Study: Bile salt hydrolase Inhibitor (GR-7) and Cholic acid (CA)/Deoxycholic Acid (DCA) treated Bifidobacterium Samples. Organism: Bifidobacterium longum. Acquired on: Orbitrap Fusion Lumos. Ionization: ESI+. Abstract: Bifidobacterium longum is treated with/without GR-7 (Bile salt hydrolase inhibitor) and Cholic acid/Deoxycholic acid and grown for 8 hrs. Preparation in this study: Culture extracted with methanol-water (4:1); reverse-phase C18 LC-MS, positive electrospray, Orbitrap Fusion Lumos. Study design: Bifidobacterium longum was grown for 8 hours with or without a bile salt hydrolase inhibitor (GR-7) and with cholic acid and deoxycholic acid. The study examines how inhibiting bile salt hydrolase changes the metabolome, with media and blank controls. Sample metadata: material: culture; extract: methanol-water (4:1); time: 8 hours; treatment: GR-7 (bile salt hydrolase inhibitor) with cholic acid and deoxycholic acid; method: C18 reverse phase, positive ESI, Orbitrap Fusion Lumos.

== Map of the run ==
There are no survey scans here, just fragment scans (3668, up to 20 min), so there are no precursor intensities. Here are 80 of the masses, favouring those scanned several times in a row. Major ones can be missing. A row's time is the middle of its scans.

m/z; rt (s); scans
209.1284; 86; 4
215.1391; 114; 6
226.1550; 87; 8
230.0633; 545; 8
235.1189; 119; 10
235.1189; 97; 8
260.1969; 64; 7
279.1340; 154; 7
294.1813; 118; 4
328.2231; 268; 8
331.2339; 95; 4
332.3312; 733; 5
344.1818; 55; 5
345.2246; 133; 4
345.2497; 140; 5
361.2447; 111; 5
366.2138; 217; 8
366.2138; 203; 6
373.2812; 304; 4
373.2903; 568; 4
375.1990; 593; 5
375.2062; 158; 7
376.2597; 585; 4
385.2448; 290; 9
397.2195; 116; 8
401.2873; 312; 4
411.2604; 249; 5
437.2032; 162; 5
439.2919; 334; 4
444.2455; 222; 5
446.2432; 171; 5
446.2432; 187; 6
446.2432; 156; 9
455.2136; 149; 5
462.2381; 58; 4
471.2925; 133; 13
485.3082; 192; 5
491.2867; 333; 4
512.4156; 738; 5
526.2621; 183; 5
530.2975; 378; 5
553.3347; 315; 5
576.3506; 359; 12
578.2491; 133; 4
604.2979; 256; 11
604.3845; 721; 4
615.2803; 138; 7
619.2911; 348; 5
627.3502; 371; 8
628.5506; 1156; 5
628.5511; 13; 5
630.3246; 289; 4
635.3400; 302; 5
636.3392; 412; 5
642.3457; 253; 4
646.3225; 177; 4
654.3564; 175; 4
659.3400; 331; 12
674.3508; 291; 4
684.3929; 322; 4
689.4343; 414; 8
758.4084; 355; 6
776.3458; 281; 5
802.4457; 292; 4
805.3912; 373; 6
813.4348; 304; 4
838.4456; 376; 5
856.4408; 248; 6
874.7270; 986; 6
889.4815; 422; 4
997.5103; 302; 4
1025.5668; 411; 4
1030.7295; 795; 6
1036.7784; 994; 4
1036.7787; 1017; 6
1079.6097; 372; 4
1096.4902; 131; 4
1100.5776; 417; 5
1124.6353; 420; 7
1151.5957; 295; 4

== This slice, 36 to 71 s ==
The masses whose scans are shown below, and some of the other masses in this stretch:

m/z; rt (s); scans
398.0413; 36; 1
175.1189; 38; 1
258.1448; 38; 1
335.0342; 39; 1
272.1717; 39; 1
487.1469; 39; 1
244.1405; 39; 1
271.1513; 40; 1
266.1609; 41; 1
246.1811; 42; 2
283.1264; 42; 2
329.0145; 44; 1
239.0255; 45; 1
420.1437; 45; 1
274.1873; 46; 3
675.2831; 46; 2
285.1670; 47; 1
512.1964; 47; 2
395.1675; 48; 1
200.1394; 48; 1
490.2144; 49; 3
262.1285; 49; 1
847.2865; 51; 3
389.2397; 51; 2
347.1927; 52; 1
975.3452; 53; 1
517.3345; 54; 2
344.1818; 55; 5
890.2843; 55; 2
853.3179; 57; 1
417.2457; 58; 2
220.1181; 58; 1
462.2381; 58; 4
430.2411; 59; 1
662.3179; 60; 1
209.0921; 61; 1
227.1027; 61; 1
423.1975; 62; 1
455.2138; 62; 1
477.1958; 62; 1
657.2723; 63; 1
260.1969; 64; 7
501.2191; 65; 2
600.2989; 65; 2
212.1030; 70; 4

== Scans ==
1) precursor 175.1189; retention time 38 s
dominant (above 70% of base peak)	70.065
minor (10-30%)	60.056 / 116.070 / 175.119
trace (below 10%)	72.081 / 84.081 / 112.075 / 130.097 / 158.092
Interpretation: Level 2: Arginine | C6H14N4O2 | [M+H]+ | N=C(N)NCCCC(N)C(=O)O. Belongs to Organic acids and derivatives > Carboxylic acids and derivatives.
Fragment ions:
- 70.065: C4H8N+
- 72.081: C4H10N+
- 116.070: C5H10NO2+
- 130.097: C5H12N3O+
- 158.092: C6H12N3O2+
- 175.119: precursor

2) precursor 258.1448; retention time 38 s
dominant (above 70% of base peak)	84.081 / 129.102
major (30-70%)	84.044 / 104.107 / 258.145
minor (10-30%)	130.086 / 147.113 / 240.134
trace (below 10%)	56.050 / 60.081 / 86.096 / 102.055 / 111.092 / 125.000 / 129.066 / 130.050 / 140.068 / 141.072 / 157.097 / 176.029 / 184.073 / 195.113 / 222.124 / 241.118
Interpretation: The ion is C11H20N3O4+. Estimated probability 1.00. Class: Carboxylic acids and derivatives.
Fragment ions:
- 56.050: C3H6N+
- 84.044: C4H6NO+
- 84.081: C5H10N+
- 86.096: C5H12N+
- 102.055: C4H8NO2+
- 104.107: C5H14NO+
- 111.092: C6H11N2+
- 129.102: C6H13N2O+
- 130.086: C6H12NO2+
- 147.113: C6H15N2O2+
- 157.097: C7H13N2O2+
- 195.113: C10H15N2O2+
- 222.124: C11H16N3O2+
- 240.134: C11H18N3O3+
- 241.118: C11H17N2O4+
- 258.145: precursor

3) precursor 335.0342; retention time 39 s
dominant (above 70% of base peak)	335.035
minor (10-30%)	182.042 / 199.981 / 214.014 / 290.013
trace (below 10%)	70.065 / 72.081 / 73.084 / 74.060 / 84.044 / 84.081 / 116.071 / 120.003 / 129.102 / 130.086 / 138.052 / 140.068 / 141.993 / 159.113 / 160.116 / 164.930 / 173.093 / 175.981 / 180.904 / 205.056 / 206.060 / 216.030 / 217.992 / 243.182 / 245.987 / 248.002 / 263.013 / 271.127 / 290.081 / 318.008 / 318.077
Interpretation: Ion C9H16N2NaO6S2+, likely [M+Na]+ of C9H16N2O6S2; structure open. Estimated probability 0.99. Class: Carboxylic acids and derivatives.
Fragment ions:
- 70.065: C4H8N+
- 72.081: C4H10N+
- 74.060: C3H8NO+
- 84.044: C4H6NO+
- 84.081: C5H10N+
- 116.071: C5H10NO2+
- 129.102: C6H13N2O+
- 130.086: C6H12NO2+
- 138.052: C5H9NNaO2+
- 141.993: C3H5NNaO2S+
- 159.113: C7H15N2O2+
- 173.093: C7H13N2O3+
- 175.981: C3H7NNaO2S2+
- 182.042: C6H9NNaO4+
- 199.981: C5H7NNaO2S2+
- 214.014: C6H9NNaO4S+
- 216.030: C6H11NNaO4S+
- 217.992: C5H9NNaO3S2+
- 245.987: C6H9NNaO4S2+
- 248.002: C6H11NNaO4S2+
- 263.013: C6H12N2NaO4S2+
- 290.013: C8H13NNaO5S2+
- 335.035: precursor
Chance of each structure for C9H16N2O6S2 [M+Na]+:
- CC(O)C(=O)NC(CSSCC(N)C(=O)O)C(=O)O (in silico), p=0.11
- CC(NC(CSSCC(N)C(=O)O)C(=O)O)C(=O)O, p=0.08
- other, p=0.81

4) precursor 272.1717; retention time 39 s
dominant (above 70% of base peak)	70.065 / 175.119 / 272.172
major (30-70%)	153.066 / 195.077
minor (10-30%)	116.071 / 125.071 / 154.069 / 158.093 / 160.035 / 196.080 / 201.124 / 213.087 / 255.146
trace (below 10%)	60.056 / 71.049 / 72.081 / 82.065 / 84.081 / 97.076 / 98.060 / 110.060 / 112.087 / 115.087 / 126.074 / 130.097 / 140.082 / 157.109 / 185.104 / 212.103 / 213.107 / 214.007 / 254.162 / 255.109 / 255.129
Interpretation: Ion C11H22N5O3+, likely [M+H]+ of C11H21N5O3; structure open. Estimated probability 0.97. Class: Carboxylic acids and derivatives.
Fragment ions:
- 70.065: C4H8N+
- 71.049: C4H7O+
- 72.081: C4H10N+
- 82.065: C5H8N+
- 84.081: C5H10N+
- 98.060: C5H8NO+
- 110.060: C6H8NO+
- 112.087: C5H10N3+
- 115.087: C5H11N2O+
- 116.071: C5H10NO2+
- 125.071: C6H9N2O+
- 130.097: C5H12N3O+
- 140.082: C6H10N3O+
- 153.066: C7H9N2O2+
- 158.093: C6H12N3O2+
- 175.119: C6H15N4O2+
- 201.124: C9H17N2O3+
- 212.103: C9H14N3O3+
- 254.162: C11H20N5O2+
- 255.146: C11H19N4O3+
- 272.172: precursor
Chance of each structure for C11H21N5O3 [M+H]+:
- Prolylarginine, N=C(N)NCCCC(NC(=O)C1CCCN1)C(=O)O, p=0.15
- other, p=0.85

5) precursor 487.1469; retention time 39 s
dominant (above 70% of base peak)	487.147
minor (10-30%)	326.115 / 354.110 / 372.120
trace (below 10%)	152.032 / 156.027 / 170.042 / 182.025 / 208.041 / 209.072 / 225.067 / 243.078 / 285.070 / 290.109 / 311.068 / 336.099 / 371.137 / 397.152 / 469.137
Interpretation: Ion C17H28N4NaO9S+, likely [M+Na]+ of C17H28N4O9S; structure open. Estimated probability 0.90. Class: Polypeptides. Another ion of the same compound would help confirm this.
Fragment ions:
- 152.032: C5H7NNaO3+
- 170.042: C5H9NNaO4+
- 182.025: C6H9NNaO2S+
- 208.041: C8H11NNaO2S+
- 209.072: C8H14N2NaOS+
- 311.068: C11H16N2NaO5S+
- 326.115: C12H21N3NaO4S+
- 354.110: C13H21N3NaO5S+
- 372.120: C13H23N3NaO6S+
- 397.152: C15H26N4NaO5S+
- 469.137: C17H26N4NaO8S+
- 487.147: precursor

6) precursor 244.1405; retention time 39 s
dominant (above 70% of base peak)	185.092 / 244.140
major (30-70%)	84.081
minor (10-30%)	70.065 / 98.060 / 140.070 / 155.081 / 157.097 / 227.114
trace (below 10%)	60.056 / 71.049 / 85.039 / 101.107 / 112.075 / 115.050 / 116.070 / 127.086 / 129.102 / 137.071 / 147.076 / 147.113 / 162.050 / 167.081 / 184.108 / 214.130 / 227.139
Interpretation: Ion C9H18N5O3+, likely [M+H]+ of C9H17N5O3; structure open. Estimated probability 0.96. Class: Carboxylic acids and derivatives.
Fragment ions:
- 70.065: C4H8N+
- 84.081: C5H10N+
- 85.039: C3H5N2O+
- 98.060: C5H8NO+
- 101.107: C5H13N2+
- 112.075: C6H10NO+
- 116.070: C5H10NO2+
- 127.086: C6H11N2O+
- 129.102: C6H13N2O+
- 137.071: C7H9N2O+
- 140.070: C7H10NO2+
- 147.076: C5H11N2O3+
- 147.113: C6H15N2O2+
- 155.081: C7H11N2O2+
- 157.097: C7H13N2O2+
- 167.081: C8H11N2O2+
- 184.108: C8H14N3O2+
- 185.092: C8H13N2O3+
- 214.130: C8H16N5O2+
- 227.114: C9H15N4O3+
- 244.140: precursor

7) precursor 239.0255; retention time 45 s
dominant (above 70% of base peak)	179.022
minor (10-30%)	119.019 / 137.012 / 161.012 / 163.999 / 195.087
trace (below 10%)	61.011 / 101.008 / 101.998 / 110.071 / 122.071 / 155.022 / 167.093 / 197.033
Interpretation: Likely metal adduct ion. Estimated probability 0.59.

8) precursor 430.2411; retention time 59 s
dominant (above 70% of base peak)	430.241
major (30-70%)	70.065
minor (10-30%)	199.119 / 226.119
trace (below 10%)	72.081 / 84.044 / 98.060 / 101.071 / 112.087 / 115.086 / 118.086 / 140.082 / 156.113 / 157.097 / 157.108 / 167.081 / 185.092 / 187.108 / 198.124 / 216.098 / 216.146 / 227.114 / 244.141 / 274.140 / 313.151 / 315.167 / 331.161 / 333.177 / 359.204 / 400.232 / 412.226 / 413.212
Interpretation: Ion C17H32N7O6+, likely [M+H]+ of C17H31N7O6; structure open. Estimated probability 0.98. Class: Polypeptides.
Fragment ions:
- 70.065: C4H8N+
- 72.081: C4H10N+
- 84.044: C4H6NO+
- 101.071: C4H9N2O+
- 112.087: C5H10N3+
- 115.086: C5H11N2O+
- 118.086: C5H12NO2+
- 140.082: C6H10N3O+
- 157.097: C7H13N2O2+
- 157.108: C6H13N4O+
- 167.081: C8H11N2O2+
- 185.092: C8H13N2O3+
- 187.108: C8H15N2O3+
- 198.124: C9H16N3O2+
- 199.119: C8H15N4O2+
- 216.146: C8H18N5O2+
- 226.119: C10H16N3O3+
- 227.114: C9H15N4O3+
- 244.141: C9H18N5O3+
- 274.140: C11H20N3O5+
- 313.151: C13H21N4O5+
- 315.167: C13H23N4O5+
- 359.204: C14H27N6O5+
- 430.241: precursor

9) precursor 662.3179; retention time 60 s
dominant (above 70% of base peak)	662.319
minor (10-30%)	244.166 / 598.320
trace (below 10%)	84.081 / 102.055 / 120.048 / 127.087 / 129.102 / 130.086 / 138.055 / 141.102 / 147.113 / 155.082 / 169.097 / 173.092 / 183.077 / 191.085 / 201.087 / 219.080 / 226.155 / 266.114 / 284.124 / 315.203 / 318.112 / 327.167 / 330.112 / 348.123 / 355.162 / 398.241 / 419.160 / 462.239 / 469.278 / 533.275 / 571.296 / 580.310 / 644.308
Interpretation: Ion C27H48N7O10S+, likely [M+H]+ of C27H47N7O10S; structure open. Estimated probability 0.94. Class: Polypeptides.
Fragment ions:
- 84.081: C5H10N+
- 102.055: C4H8NO2+
- 127.087: C6H11N2O+
- 129.102: C6H13N2O+
- 130.086: C6H12NO2+
- 147.113: C6H15N2O2+
- 155.082: C7H11N2O2+
- 169.097: C8H13N2O2+
- 173.092: C7H13N2O3+
- 183.077: C8H11N2O3+
- 226.155: C11H20N3O2+
- 244.166: C11H22N3O3+
- 315.203: C14H27N4O4+
- 533.275: C22H41N6O7S+
- 580.310: C26H42N7O8+
- 598.320: C26H44N7O9+
- 644.308: C27H46N7O9S+
- 662.319: precursor
Chance of each structure for C27H47N7O10S [M+H]+:
- CC(NC(=O)C(N)CCC(=O)O)C(=O)NC(CCS(C)=O)C(=O)NC(C)C(=O)N1CCCC1C(=O)NC(CCCCN)C(=O)O (in silico), p=0.17
- other, p=0.83

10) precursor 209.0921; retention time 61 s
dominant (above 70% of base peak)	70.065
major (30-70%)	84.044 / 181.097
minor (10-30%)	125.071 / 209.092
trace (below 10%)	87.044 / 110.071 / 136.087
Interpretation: The ion is C10H13N2O3+. Estimated probability 1.00. Class: Carboxylic acids and derivatives.
Fragment ions:
- 70.065: C4H8N+
- 84.044: C4H6NO+
- 125.071: C6H9N2O+
- 181.097: C9H13N2O2+
- 209.092: precursor

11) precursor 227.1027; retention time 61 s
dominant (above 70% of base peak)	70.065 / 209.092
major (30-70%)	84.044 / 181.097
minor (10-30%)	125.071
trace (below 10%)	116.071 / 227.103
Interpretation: The ion is C10H15N2O4+. Estimated probability 1.00. Class: Carboxylic acids and derivatives.
Fragment ions:
- 70.065: C4H8N+
- 84.044: C4H6NO+
- 125.071: C6H9N2O+
- 181.097: C9H13N2O2+
- 209.092: C10H13N2O3+
- 227.103: precursor

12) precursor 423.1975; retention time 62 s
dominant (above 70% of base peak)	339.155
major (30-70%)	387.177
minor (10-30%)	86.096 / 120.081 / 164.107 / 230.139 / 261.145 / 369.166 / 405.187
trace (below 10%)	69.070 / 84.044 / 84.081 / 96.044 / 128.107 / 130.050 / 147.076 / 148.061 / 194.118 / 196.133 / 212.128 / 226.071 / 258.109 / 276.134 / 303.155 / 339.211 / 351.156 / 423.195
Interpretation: Ion C17H31N2O10+, likely [M+H]+ of C17H30N2O10; structure open. Estimated probability 0.93. Class: Carboxylic acids and derivatives.
Fragment ions:
- 84.044: C4H6NO+
- 86.096: C5H12N+
- 96.044: C5H6NO+
- 120.081: C8H10N+
- 128.107: C7H14NO+
- 130.050: C5H8NO3+
- 147.076: C5H11N2O3+
- 148.061: C5H10NO4+
- 164.107: C10H14NO+
- 194.118: C11H16NO2+
- 196.133: C11H18NO2+
- 212.128: C11H18NO3+
- 226.071: C10H12NO5+
- 230.139: C11H20NO4+
- 261.145: C11H21N2O5+
- 303.155: C13H23N2O6+
- 339.155: C16H23N2O6+
- 369.166: C17H25N2O7+
- 387.177: C17H27N2O8+
- 405.187: C17H29N2O9+
- 423.195: precursor
Chance of each structure for C17H30N2O10 [M+H]+:
- N-Fructosyl isoleucylglutamate, CCC(C)C(NCC1(O)OCC(O)C(O)C1O)C(=O)NC(CCC(=O)O)C(=O)O, p=0.14
- CC(C)CC(NCC(=O)C(O)C(O)C(O)CO)C(=O)NC(CCC(=O)O)C(=O)O (in silico), p=0.10
- other, p=0.76

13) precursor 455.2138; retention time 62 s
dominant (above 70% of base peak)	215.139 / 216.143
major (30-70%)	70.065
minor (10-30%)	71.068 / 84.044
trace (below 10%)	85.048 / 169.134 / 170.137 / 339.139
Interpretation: Ion C20H31N4O8+, likely [M+H]+ of C20H30N4O8; structure open. Estimated probability 0.96. Class: Polypeptides.
Fragment ions:
- 70.065: C4H8N+
- 84.044: C4H6NO+
- 169.134: C9H17N2O+
- 215.139: C10H19N2O3+
Chance of each structure:
- CC(C)C(NC(=O)C1CCCN1C(=O)C(CCC(=O)O)NC(=O)C1CCC(=O)N1)C(=O)O as [M+H]+ (in silico), p=0.14
- CC(C)C(NC(=O)C1CCCN1C(=O)C(CCC(=O)O)NC(=O)C(N)CCC(=O)O)C(=O)O as [M+H-H2O]+ (in silico), p=0.06
- other, p=0.80

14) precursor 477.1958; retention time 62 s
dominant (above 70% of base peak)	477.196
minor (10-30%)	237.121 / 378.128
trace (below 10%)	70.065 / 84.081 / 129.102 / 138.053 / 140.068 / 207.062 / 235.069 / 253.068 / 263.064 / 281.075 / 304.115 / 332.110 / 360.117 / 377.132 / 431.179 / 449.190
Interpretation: Appears at about the same time as scan 13, and together they fit one molecule, C20H30N4O8, as [M+H]+ there and [M+Na]+ here. That would make the ion C20H30N4NaO8+.
Fragment ions:
- 84.081: C5H10N+
- 138.053: C5H9NNaO2+
- 140.068: C5H11NNaO2+
- 235.069: C9H12N2NaO4+
- 237.121: C10H18N2NaO3+
- 263.064: C10H12N2NaO5+
- 281.075: C10H14N2NaO6+
- 304.115: C14H19NNaO5+
- 377.132: C16H22N2NaO7+
- 477.196: precursor
Chance of each structure for C20H30N4O8 [M+Na]+:
- CC(C)C(NC(=O)C1CCCN1C(=O)C(CCC(=O)O)NC(=O)C1CCC(=O)N1)C(=O)O (in silico), p=0.21
- other, p=0.79

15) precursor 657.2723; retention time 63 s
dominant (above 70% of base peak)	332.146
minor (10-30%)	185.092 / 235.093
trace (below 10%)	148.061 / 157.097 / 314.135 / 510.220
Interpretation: Ion C27H41N6O13+, likely [M+H]+ of C27H40N6O13; structure open. Estimated probability 0.95. Class: Peptidomimetics.
Fragment ions:
- 157.097: C7H13N2O2+
- 185.092: C8H13N2O3+
- 314.135: C13H20N3O6+
- 332.146: C13H22N3O7+
Chance of each structure for C27H40N6O13 [M+H]+:
- CC(C)C(NC(=O)C(CC(=O)O)NC(=O)C1CCC(=O)N1)C(=O)N1CCCC1C(=O)NC(CO)C(=O)NC(CCC(=O)O)C(=O)O (in silico), p=0.22
- other, p=0.78

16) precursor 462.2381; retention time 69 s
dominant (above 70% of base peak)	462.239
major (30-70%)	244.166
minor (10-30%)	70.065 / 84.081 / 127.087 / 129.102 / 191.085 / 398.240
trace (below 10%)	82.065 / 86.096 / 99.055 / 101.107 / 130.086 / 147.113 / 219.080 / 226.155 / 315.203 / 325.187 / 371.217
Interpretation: Ion C19H36N5O6S+, likely [M+H]+ of C19H35N5O6S; structure open. Estimated probability 0.94. Class: Polypeptides.
Fragment ions:
- 70.065: C4H8N+
- 82.065: C5H8N+
- 84.081: C5H10N+
- 86.096: C5H12N+
- 99.055: C4H7N2O+
- 127.087: C6H11N2O+
- 129.102: C6H13N2O+
- 130.086: C6H12NO2+
- 147.113: C6H15N2O2+
- 226.155: C11H20N3O2+
- 244.166: C11H22N3O3+
- 398.240: C18H32N5O5+
- 462.239: precursor
Chance of each structure for C19H35N5O6S [M+H]+:
- CC(NC(=O)C(N)CCS(C)=O)C(=O)N1CCCC1C(=O)NC(CCCCN)C(=O)O (in silico), p=0.13
- other, p=0.87

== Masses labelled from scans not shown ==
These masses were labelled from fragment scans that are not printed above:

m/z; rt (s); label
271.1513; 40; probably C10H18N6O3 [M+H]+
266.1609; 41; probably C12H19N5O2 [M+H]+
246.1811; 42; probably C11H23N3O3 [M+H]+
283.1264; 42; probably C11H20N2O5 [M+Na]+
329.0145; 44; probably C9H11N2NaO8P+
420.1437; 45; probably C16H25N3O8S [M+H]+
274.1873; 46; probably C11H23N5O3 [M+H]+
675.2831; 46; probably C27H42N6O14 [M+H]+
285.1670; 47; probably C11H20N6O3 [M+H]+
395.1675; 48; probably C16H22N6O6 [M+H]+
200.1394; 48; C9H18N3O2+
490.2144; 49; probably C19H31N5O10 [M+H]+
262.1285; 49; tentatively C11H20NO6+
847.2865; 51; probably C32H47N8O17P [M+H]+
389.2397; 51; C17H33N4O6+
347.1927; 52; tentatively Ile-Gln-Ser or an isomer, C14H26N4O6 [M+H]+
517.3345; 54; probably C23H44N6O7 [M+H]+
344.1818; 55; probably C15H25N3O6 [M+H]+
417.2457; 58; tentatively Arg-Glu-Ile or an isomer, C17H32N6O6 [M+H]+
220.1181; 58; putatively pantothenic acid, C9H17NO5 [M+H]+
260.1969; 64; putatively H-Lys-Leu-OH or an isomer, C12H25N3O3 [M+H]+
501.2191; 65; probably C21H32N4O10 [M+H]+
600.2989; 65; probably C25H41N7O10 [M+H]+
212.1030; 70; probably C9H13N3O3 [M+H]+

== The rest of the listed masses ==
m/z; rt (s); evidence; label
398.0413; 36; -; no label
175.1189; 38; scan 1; putatively Arginine, C6H14N4O2 [M+H]+
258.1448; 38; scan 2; C11H20N3O4+
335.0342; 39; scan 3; probably C9H16N2O6S2 [M+Na]+
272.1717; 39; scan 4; probably C11H21N5O3 [M+H]+
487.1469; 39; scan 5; probably C17H28N4O9S [M+Na]+
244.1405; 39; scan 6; probably C9H17N5O3 [M+H]+
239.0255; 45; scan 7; probably a metal adduct ion
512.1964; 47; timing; probably [M+Na]+ of the molecule that gives 490.2144 (C19H31N5O10)
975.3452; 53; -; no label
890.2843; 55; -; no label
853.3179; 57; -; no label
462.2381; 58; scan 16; probably C19H35N5O6S [M+H]+
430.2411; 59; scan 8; probably C17H31N7O6 [M+H]+
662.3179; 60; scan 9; probably C27H47N7O10S [M+H]+
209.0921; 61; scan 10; C10H13N2O3+
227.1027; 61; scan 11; C10H15N2O4+
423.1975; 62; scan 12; probably C17H30N2O10 [M+H]+
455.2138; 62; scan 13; probably C20H30N4O8 [M+H]+
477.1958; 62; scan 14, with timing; probably [M+Na]+ of the molecule that gives 455.2138 (C20H30N4O8)
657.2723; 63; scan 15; probably C27H40N6O13 [M+H]+

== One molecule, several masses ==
- At 49 s, 2 masses probably come from one molecule, C19H31N5O10: 490.2144 [M+H]+ and 512.1964 [M+Na]+.
- At 62 s, 2 masses probably come from one molecule, C20H30N4O8: 455.2138 [M+H]+ and 477.1958 [M+Na]+.